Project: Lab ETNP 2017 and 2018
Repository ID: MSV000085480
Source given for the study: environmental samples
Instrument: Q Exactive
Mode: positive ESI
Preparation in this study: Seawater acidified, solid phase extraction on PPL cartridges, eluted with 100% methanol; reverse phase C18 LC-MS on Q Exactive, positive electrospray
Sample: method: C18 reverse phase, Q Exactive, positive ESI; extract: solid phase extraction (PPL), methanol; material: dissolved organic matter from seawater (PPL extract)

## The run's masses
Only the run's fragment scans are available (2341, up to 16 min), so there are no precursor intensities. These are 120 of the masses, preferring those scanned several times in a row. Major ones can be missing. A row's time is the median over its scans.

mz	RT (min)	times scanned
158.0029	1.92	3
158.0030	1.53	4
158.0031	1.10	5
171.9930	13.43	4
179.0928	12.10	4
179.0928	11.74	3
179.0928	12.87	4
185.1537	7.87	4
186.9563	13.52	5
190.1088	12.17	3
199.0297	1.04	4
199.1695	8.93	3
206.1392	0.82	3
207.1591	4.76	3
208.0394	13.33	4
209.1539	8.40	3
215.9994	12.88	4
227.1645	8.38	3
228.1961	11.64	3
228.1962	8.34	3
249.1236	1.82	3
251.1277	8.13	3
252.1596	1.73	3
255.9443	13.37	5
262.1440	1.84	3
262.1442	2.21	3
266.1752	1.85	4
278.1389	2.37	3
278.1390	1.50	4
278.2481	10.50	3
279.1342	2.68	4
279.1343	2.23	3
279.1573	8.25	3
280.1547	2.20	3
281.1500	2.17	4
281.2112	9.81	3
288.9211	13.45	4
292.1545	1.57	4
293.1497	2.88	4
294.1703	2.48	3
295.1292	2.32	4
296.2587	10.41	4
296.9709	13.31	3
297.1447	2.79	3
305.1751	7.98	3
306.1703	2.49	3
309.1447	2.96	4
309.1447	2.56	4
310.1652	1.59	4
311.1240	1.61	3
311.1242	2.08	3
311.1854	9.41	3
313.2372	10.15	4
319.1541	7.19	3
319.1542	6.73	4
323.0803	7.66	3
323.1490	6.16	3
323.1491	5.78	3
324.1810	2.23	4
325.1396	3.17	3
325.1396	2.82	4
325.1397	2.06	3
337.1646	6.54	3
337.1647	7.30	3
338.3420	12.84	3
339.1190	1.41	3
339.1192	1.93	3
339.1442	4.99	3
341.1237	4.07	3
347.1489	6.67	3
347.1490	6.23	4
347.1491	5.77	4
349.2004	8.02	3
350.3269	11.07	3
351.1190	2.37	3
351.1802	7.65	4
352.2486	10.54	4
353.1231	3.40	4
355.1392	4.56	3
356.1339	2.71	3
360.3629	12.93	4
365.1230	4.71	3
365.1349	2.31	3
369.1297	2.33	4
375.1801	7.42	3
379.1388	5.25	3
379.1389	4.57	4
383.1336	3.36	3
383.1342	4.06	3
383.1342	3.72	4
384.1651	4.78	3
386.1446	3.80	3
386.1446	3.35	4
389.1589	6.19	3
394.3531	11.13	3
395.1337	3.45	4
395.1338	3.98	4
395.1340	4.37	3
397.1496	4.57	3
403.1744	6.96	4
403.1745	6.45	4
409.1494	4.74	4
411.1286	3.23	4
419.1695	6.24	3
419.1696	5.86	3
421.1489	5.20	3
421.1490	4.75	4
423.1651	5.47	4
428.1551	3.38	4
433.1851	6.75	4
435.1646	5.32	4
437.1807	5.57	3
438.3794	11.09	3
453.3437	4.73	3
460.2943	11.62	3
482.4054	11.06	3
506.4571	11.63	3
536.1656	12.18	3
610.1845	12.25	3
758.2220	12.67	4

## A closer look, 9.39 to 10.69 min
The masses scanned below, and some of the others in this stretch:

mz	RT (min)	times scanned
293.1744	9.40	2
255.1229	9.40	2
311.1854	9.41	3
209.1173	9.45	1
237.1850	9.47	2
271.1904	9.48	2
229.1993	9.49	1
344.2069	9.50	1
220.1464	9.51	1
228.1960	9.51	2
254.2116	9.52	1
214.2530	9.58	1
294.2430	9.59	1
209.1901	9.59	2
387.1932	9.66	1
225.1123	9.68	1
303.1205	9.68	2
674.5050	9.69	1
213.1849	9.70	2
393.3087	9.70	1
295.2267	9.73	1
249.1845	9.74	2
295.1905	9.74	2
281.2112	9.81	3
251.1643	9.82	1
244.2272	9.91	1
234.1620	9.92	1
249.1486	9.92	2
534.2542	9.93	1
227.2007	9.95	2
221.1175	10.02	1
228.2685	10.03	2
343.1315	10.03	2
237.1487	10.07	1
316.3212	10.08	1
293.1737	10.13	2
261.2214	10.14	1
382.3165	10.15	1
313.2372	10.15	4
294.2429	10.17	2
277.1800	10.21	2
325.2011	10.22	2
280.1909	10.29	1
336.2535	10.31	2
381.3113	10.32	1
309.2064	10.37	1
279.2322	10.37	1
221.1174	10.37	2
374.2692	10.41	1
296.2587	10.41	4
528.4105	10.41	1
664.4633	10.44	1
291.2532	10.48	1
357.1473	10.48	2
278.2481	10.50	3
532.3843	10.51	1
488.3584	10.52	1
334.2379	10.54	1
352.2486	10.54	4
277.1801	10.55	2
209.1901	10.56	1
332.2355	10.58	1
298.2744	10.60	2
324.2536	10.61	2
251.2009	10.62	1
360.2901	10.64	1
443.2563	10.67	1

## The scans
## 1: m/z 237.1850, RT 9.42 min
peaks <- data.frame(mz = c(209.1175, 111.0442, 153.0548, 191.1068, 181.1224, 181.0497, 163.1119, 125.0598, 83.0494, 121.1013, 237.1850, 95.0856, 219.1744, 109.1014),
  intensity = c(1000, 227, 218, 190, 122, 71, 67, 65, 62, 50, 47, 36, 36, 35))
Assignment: Likely formula C15H24O2 ([M+H]+, ion C15H25O2+). Much of the strong signal is not assigned to this ion.

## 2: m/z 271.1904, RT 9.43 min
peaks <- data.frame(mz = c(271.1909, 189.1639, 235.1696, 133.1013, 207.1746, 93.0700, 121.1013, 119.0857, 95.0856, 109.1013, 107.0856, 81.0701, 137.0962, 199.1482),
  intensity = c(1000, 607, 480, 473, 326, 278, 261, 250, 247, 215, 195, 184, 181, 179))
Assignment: Likely formula C15H26O4 ([M+H]+, ion C15H27O4+). Confidence 0.86. Likely class: Fatty Acyls.
Annotated peaks: 81.0701 C6H9+ | 93.0700 C7H9+ | 95.0856 C7H11+ | 107.0856 C8H11+ | 109.1013 C8H13+ | 119.0857 C9H11+ | 121.1013 C9H13+ | 133.1013 C10H13+ | 137.0962 C9H13O+ | 189.1639 C14H21+ | 199.1482 C15H19+ | 207.1746 C14H23O+ (CH2O2 + H2O lost) | 235.1696 C15H23O2+ (2 H2O lost) | 271.1909 precursor

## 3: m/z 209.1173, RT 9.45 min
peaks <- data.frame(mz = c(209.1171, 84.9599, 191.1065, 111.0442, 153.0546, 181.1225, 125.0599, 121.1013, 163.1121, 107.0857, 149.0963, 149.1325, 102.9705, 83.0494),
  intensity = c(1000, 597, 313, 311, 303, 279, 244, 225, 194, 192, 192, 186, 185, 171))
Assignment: Composition C12H17O3+; not identified further. Confidence 0.99.
Annotated peaks: 83.0494 C5H7O+ | 107.0857 C8H11+ | 111.0442 C6H7O2+ (C6H10O lost) | 121.1013 C9H13+ (C3H4O3 lost) | 125.0599 C7H9O2+ (C5H8O lost) | 149.0963 C10H13O+ (C2H4O2 lost) | 153.0546 C8H9O3+ (C4H8 lost) | 163.1121 C11H15O+ (CH2O2 lost) | 181.1225 C11H17O2+ (CO lost) | 191.1065 C12H15O2+ (H2O lost) | 209.1171 precursor

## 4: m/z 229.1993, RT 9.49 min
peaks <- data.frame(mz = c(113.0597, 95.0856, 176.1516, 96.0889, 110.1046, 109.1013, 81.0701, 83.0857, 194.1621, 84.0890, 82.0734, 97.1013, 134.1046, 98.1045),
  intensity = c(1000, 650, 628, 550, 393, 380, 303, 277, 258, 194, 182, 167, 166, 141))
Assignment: Composition C13H26NO2+; not identified further. Confidence 0.98. Likely class: Fatty Acyls. What was isolated is the M+1 isotope of that ion.

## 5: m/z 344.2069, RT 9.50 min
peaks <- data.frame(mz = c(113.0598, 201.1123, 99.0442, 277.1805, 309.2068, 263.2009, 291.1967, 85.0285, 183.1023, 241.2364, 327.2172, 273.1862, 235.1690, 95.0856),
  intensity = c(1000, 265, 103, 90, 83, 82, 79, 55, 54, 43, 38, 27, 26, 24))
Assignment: Best ion formula, uncertain: C17H30NO6+. Confidence 0.53.
Annotated peaks: 85.0285 C4H5O2+ | 99.0442 C5H7O2+ | 113.0598 C6H9O2+ | 183.1023 C10H15O3+ | 201.1123 C10H17O4+

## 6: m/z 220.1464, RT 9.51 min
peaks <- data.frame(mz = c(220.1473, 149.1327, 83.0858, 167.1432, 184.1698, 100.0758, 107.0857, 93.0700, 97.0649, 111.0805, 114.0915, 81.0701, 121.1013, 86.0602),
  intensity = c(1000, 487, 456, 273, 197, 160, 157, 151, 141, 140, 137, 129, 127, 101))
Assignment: Best ion formula, uncertain: C11H23ClNO+. Confidence 0.78.
Annotated peaks: 81.0701 C6H9+ | 83.0858 C6H11+ | 86.0602 C4H8NO+ | 93.0700 C7H9+ | 97.0649 C6H9O+ | 100.0758 C5H10NO+ | 107.0857 C8H11+ | 111.0805 C7H11O+ | 114.0915 C6H12NO+ | 184.1698 C11H22NO+ (HCl lost) | 220.1473 precursor

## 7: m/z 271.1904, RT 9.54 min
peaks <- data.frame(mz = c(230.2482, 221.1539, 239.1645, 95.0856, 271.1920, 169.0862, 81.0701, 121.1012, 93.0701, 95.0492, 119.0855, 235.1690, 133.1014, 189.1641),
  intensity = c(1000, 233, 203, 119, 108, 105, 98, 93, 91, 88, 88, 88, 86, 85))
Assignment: Likely formula C15H26O4 ([M+H]+, ion C15H27O4+). Much of the strong signal is not assigned to this ion.

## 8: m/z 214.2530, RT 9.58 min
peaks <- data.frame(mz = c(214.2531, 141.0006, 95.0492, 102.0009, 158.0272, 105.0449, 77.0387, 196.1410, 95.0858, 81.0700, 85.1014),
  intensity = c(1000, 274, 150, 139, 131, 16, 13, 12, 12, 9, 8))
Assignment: Best ion formula, uncertain: C14H32N+.

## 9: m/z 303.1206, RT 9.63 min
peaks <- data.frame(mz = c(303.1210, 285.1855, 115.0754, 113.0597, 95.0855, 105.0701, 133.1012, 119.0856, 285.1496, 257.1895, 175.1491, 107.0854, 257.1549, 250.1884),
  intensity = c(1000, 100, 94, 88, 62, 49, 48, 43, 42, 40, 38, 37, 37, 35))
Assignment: Likely formula C15H20O5 ([M+Na]+, ion C15H20NaO5+). Confidence 0.94.
Annotated peaks: 95.0855 C7H11+ | 105.0701 C8H9+ | 107.0854 C8H11+ | 113.0597 C6H9O2+ | 115.0754 C6H11O2+ | 119.0856 C9H11+ | 133.1012 C10H13+ | 175.1491 C13H19+ | 303.1210 precursor

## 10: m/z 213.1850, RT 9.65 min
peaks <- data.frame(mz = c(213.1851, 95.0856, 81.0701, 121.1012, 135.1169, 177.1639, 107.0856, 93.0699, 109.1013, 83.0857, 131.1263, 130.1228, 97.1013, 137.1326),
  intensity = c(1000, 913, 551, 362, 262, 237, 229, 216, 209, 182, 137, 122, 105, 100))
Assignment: Likely formula C13H24O2 ([M+H]+, ion C13H25O2+). Confidence 0.89.
Annotated peaks: 81.0701 C6H9+ | 83.0857 C6H11+ | 93.0699 C7H9+ | 95.0856 C7H11+ | 97.1013 C7H13+ | 107.0856 C8H11+ | 109.1013 C8H13+ | 135.1169 C10H15+ | 137.1326 C10H17+ (C3H8O2 lost) | 177.1639 C13H21+ (2 H2O lost) | 213.1851 precursor

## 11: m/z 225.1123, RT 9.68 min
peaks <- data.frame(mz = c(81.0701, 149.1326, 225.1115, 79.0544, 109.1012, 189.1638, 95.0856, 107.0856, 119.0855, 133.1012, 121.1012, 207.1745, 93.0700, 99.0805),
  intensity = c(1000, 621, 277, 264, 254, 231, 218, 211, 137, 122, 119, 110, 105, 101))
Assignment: Likely formula C12H16O4 ([M+H]+, ion C12H17O4+). Confidence 0.84.
Annotated peaks: 79.0544 C6H7+ | 81.0701 C6H9+ | 93.0700 C7H9+ | 95.0856 C7H11+ | 99.0805 C6H11O+ | 107.0856 C8H11+ | 109.1012 C8H13+ | 119.0855 C9H11+ | 121.1012 C9H13+ | 133.1012 C10H13+ (C2H4O4 lost) | 225.1115 precursor

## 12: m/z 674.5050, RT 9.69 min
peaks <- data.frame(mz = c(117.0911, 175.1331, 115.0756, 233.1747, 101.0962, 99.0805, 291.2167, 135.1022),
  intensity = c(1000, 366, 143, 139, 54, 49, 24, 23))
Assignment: [M+NH4]+ of C33H68O12, probably PPG (11), CC(O)COC(C)COC(C)COC(C)COC(C)COC(C)COC(C)COC(C)COC(C)COC(C)COC(C)CO. Confidence 0.71. Likely class: Organooxygen compounds.
Chance of each structure for C33H68O12 [M+NH4]+: 71% PPG (11), CC(O)COC(C)COC(C)COC(C)COC(C)COC(C)COC(C)COC(C)COC(C)COC(C)COC(C)CO | 29% other
Annotated peaks: 99.0805 C6H11O+ | 101.0962 C6H13O+ | 115.0756 C6H11O2+ | 117.0911 C6H13O2+ | 175.1331 C9H19O3+ | 233.1747 C12H25O4+

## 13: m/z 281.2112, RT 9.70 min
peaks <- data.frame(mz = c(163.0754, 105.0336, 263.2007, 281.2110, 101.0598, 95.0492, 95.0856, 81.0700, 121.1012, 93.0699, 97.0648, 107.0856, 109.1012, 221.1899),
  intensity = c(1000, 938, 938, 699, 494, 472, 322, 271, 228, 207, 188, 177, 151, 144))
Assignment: Composition C17H29O3+; not identified further. Confidence 1.00.
Annotated peaks: 81.0700 C6H9+ | 93.0699 C7H9+ | 95.0492 C6H7O+ | 95.0856 C7H11+ | 97.0648 C6H9O+ | 101.0598 C5H9O2+ | 105.0336 C7H5O+ | 107.0856 C8H11+ | 109.1012 C8H13+ | 121.1012 C9H13+ | 221.1899 C15H25O+ (C2H4O2 lost) | 263.2007 C17H27O2+ (H2O lost) | 281.2110 precursor

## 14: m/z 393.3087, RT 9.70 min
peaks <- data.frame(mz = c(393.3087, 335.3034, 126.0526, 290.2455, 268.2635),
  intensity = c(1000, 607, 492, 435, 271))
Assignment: [M+Na]+ of C21H42N2O3; probably Myristamidopropyl betaine, CCCCCCCCCCCCCC(=O)NCCC[N+](C)(C)CC(=O)[O-] or a near isomer. Confidence 0.74. Likely class: Carboxylic acids and derivatives.
Annotated peaks: 126.0526 C4H9NNaO2+ | 268.2635 C17H34NO+ | 290.2455 C17H33NNaO+ | 335.3034 C19H40N2NaO+ (C2H2O2 lost) | 393.3087 precursor

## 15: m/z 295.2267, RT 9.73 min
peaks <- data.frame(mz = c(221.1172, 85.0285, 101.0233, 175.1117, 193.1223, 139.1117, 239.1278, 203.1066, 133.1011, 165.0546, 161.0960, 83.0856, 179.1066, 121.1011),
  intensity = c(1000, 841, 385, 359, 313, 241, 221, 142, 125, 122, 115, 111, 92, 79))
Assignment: Composition C18H31O3+; not identified further. This scan alone may not settle the call. Confidence 0.97.
Annotated peaks: 83.0856 C6H11+ | 85.0285 C4H5O2+ | 101.0233 C4H5O3+ | 121.1011 C9H13+ | 133.1011 C10H13+ | 139.1117 C9H15O+ | 161.0960 C11H13O+ | 179.1066 C11H15O2+ | 193.1223 C12H17O2+

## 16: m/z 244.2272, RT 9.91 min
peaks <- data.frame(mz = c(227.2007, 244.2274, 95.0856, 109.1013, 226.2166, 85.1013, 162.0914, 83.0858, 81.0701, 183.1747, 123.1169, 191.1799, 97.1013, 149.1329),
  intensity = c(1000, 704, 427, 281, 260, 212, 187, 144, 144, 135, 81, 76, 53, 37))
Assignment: [M+H]+ of C14H29NO2; probably N-lauroylethanolamine, CCCCCCCCCCCC(=O)NCCO or a near isomer. Confidence 0.71. Likely class: Organonitrogen compounds.
Annotated peaks: 81.0701 C6H9+ | 83.0858 C6H11+ | 85.1013 C6H13+ | 95.0856 C7H11+ | 97.1013 C7H13+ | 109.1013 C8H13+ | 123.1169 C9H15+ | 183.1747 C12H23O+ (C2H7NO lost) | 191.1799 C14H23+ (2 H2O + NH3 lost) | 226.2166 C14H28NO+ (H2O lost) | 227.2007 C14H27O2+ (NH3 lost) | 244.2274 precursor

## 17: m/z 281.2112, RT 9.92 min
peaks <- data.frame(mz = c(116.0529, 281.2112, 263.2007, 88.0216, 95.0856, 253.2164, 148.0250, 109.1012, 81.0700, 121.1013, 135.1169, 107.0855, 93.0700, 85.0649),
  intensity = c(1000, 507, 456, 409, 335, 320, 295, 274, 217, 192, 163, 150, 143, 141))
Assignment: Likely formula C17H28O3 ([M+H]+, ion C17H29O3+). Confidence 0.80.
Annotated peaks: 81.0700 C6H9+ | 85.0649 C5H9O+ | 93.0700 C7H9+ | 95.0856 C7H11+ | 107.0855 C8H11+ | 109.1012 C8H13+ | 121.1013 C9H13+ | 135.1169 C10H15+ | 253.2164 C16H29O2+ (CO lost) | 263.2007 C17H27O2+ (H2O lost) | 281.2112 precursor

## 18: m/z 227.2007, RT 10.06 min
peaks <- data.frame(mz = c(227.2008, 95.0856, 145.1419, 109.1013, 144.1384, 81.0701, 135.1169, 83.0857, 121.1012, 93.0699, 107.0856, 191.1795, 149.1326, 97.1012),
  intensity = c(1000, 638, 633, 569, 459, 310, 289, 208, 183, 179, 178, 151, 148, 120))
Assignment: Appears at about the same time as scan 16, and the two masses fit one molecule, C14H29NO2, as [M+H]+ there and [M+H-NH3]+ here. The ion is then C14H27O2+.
Chance of each structure for C14H26O2 [M+H]+: 26% 14-hydroxytetradec-9-en-2-one, CC(=O)CCCCCCC=CCCCCO | 74% other
Annotated peaks: 81.0701 C6H9+ | 83.0857 C6H11+ | 93.0699 C7H9+ | 95.0856 C7H11+ | 97.1012 C7H13+ | 107.0856 C8H11+ | 109.1013 C8H13+ | 121.1012 C9H13+ | 149.1326 C11H17+ | 191.1795 C14H23+ (2 H2O lost) | 227.2008 precursor

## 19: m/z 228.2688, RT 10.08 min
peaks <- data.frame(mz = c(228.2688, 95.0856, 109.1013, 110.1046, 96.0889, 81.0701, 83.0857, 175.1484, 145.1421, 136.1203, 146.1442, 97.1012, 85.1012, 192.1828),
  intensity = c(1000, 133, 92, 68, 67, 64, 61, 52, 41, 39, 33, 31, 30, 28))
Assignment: Composition C15H34N+; not identified further.

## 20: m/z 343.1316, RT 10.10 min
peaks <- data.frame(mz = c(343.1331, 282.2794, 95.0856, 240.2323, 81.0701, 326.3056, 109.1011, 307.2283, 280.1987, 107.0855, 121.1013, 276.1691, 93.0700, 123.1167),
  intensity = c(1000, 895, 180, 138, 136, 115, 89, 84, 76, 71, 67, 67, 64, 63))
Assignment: Fragments with one fitting formula: 123.1167 C9H15+, 121.1013 C9H13+, 109.1011 C8H13+, 107.0855 C8H11+, 95.0856 C7H11+, 93.0700 C7H9+, 81.0701 C6H9+.

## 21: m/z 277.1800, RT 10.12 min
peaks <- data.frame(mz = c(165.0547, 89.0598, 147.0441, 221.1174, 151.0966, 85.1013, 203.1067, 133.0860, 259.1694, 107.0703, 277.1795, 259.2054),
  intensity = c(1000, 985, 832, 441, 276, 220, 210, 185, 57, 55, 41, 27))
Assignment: Tentatively 3,5-Di-tert-butyl-4-hydroxycinnamic acid, (E)-, CC(C)(C)c1cc(C=CC(=O)O)cc(C(C)(C)C)c1O or a related isomer (C17H24O3, [M+H]+). Confidence 0.50.
Chance of each structure for C17H24O3 [M+H]+: 17% 3,5-Di-tert-butyl-4-hydroxycinnamic acid, (E)-, CC(C)(C)c1cc(C=CC(=O)O)cc(C(C)(C)C)c1O | 83% other
Annotated peaks: 85.1013 C6H13+ | 107.0703 C4H11O3+ | 147.0441 C9H7O2+ | 165.0547 C9H9O3+ | 203.1067 C13H15O2+ (C4H10O lost) | 221.1174 C13H17O3+ (C4H8 lost) | 259.1694 C17H23O2+ (H2O lost) | 277.1795 precursor

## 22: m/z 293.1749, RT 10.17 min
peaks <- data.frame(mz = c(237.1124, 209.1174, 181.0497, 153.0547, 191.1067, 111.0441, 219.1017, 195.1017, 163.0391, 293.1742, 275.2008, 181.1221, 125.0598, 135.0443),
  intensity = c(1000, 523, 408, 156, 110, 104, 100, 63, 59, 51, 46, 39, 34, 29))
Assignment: Likely formula C17H24O4 ([M+H]+, ion C17H25O4+). Confidence 0.83.
Annotated peaks: 111.0441 C6H7O2+ | 153.0547 C8H9O3+ | 163.0391 C9H7O3+ | 181.0497 C9H9O4+ | 191.1067 C12H15O2+ | 195.1017 C11H15O3+ (C6H10O lost) | 209.1174 C12H17O3+ (C5H8O lost) | 219.1017 C13H15O3+ (C4H10O lost) | 237.1124 C13H17O4+ (C4H8 lost) | 293.1742 precursor

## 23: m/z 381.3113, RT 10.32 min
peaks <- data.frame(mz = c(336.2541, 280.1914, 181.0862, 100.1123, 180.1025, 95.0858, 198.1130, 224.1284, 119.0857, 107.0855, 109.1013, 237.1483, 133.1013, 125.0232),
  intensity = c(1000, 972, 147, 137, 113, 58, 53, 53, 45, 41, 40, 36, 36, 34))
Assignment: Best ion formula, uncertain: C22H41N2O3+. Confidence 0.66.
Annotated peaks: 95.0858 C7H11+ | 100.1123 C6H14N+ | 107.0855 C8H11+ | 109.1013 C8H13+ | 119.0857 C9H11+ | 180.1025 C10H14NO2+ | 181.0862 C10H13O3+ | 198.1130 C10H16NO3+ | 224.1284 C12H18NO3+ | 280.1914 C16H26NO3+ | 336.2541 C20H34NO3+ (C2H7N lost)

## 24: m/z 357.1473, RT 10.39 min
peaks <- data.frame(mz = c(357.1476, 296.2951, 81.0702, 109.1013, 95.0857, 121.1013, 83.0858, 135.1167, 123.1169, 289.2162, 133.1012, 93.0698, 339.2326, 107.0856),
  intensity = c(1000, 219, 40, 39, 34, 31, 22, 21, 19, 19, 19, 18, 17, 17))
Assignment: Fragments with one fitting formula: 135.1167 C10H15+, 133.1012 C10H13+, 123.1169 C9H15+, 121.1013 C9H13+, 109.1013 C8H13+, 107.0856 C8H11+, 95.0857 C7H11+, 93.0698 C7H9+, 83.0858 C6H11+, 81.0702 C6H9+.

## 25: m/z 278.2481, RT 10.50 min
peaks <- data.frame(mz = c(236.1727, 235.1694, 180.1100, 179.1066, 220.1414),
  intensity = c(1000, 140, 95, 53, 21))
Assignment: Best ion formula, uncertain: C18H32NO+. This scan alone may not settle the call. Much of the strong signal is not assigned to this ion.

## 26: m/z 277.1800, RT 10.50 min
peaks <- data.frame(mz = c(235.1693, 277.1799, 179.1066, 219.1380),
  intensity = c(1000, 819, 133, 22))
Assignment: Likely formula C17H24O3 ([M+H]+, ion C17H25O3+). Confidence 0.74.
Chance of each structure for C17H24O3 [M+H]+: 9% (3,6-ditert-butyl-2-formylphenyl) acetate, CC(=O)Oc1c(C(C)(C)C)ccc(C(C)(C)C)c1C=O | 4% (2,6-ditert-butyl-4-formylphenyl) acetate, CC(=O)Oc1c(C(C)(C)C)cc(C=O)cc1C(C)(C)C | 3% CC(=O)OC=C1C=C(C(C)(C)C)C(=O)C(C(C)(C)C)=C1 | 84% other
Annotated peaks: 179.1066 C11H15O2+ (C6H10O lost) | 235.1693 C15H23O2+ (C2H2O lost) | 277.1799 precursor

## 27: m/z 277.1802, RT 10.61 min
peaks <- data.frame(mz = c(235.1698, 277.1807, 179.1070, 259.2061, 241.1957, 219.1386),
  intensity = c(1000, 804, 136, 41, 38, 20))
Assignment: Likely formula C17H24O3 ([M+H]+, ion C17H25O3+). Confidence 0.81.
Annotated peaks: 179.1070 C11H15O2+ (C6H10O lost) | 235.1698 C15H23O2+ (C2H2O lost) | 277.1807 precursor

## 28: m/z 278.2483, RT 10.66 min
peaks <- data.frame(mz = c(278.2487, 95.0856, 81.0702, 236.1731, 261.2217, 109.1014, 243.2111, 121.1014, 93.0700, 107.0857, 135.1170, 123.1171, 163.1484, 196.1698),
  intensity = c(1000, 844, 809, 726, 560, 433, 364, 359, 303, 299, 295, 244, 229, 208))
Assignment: A weak lead: FA 18:3 amide, C18H31NO, [M+H]+. Confidence 0.63.
Annotated peaks: 81.0702 C6H9+ | 93.0700 C7H9+ | 95.0856 C7H11+ | 107.0857 C8H11+ | 109.1014 C8H13+ | 121.1014 C9H13+ | 123.1171 C9H15+ | 135.1170 C10H15+ | 163.1484 C12H19+ | 196.1698 C12H22NO+ (C6H10 lost) | 243.2111 C18H27+ (H2O + NH3 lost) | 261.2217 C18H29O+ (NH3 lost) | 278.2487 precursor

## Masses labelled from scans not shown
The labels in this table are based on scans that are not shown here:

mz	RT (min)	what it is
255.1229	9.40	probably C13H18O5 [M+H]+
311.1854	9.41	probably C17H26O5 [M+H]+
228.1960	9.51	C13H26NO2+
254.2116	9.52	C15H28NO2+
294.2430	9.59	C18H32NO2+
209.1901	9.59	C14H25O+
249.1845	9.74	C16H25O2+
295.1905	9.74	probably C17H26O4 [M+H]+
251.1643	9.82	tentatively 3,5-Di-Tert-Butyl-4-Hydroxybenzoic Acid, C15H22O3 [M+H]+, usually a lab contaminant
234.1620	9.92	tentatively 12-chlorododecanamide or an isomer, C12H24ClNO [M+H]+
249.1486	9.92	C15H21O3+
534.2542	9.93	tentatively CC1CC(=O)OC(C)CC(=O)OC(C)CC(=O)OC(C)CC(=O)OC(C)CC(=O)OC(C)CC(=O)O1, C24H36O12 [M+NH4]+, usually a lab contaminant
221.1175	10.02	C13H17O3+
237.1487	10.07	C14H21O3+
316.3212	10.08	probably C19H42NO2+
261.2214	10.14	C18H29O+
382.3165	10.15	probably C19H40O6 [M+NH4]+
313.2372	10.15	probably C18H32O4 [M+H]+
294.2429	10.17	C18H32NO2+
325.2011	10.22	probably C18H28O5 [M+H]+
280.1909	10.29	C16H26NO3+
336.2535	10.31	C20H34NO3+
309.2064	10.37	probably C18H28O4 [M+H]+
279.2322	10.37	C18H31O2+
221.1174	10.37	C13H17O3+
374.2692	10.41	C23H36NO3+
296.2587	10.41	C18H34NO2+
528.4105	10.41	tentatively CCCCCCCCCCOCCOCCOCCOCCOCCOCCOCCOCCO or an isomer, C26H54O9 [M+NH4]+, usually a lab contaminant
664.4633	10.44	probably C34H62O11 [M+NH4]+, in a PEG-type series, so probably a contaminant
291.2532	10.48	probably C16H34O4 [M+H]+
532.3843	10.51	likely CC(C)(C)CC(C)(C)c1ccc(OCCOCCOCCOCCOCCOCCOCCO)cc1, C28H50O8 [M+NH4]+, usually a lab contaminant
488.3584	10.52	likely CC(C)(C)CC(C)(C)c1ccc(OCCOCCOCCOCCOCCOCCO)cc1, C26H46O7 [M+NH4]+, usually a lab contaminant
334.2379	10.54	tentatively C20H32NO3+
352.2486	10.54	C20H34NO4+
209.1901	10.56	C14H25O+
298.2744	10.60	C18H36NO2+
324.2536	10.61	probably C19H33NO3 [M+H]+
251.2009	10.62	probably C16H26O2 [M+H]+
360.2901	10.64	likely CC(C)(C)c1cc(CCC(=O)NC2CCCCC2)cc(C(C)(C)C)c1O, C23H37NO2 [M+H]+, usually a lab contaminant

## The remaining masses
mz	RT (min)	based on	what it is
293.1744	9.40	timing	probably [M+H-H2O]+ of the molecule that gives 311.1854 (C17H26O5)
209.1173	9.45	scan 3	C12H17O3+
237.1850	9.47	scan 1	probably C15H24O2 [M+H]+ (the spectrum may be mixed)
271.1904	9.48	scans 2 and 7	probably C15H26O4 [M+H]+
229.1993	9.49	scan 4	perhaps an isotope peak of C13H26NO2+
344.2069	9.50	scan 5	tentatively C17H30NO6+
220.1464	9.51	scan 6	tentatively C11H23ClNO+
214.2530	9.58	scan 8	tentatively C14H32N+
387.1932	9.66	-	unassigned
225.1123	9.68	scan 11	probably C12H16O4 [M+H]+
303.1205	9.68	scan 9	probably C15H20O5 [M+Na]+
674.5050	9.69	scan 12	likely PPG (11), C33H68O12 [M+NH4]+, usually a lab contaminant
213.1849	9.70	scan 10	probably C13H24O2 [M+H]+
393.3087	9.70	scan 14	likely Myristamidopropyl betaine or an isomer, C21H42N2O3 [M+Na]+, usually a lab contaminant
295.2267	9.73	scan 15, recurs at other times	probably C18H31O3+ (perhaps background, or a peak's tail)
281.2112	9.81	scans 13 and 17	probably C17H28O3 [M+H]+
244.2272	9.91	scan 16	likely N-lauroylethanolamine or an isomer, C14H29NO2 [M+H]+
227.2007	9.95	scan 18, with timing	probably [M+H-NH3]+ of the molecule that gives 244.2272 (likely N-lauroylethanolamine or an isomer)
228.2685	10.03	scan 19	probably C15H34N+
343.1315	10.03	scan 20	unassigned
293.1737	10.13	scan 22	probably C17H24O4 [M+H]+
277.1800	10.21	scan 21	tentatively 3,5-Di-tert-butyl-4-hydroxycinnamic acid, (E)- or an isomer, C17H24O3 [M+H]+, usually a lab contaminant
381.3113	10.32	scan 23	tentatively C22H41N2O3+
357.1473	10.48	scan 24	unassigned
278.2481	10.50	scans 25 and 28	tentatively FA 18:3 amide, C18H31NO [M+H]+
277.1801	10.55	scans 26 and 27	probably C17H24O3 [M+H]+
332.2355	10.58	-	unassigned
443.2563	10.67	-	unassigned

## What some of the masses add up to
- At 9.41 min, 2 masses probably come from one molecule, C17H26O5: 311.1854 [M+H]+ and 293.1744 [M+H-H2O]+.
- At 9.91 min, 2 masses probably come from one molecule, likely N-lauroylethanolamine or an isomer (C14H29NO2): 244.2272 [M+H]+ and 227.2007 [M+H-NH3]+.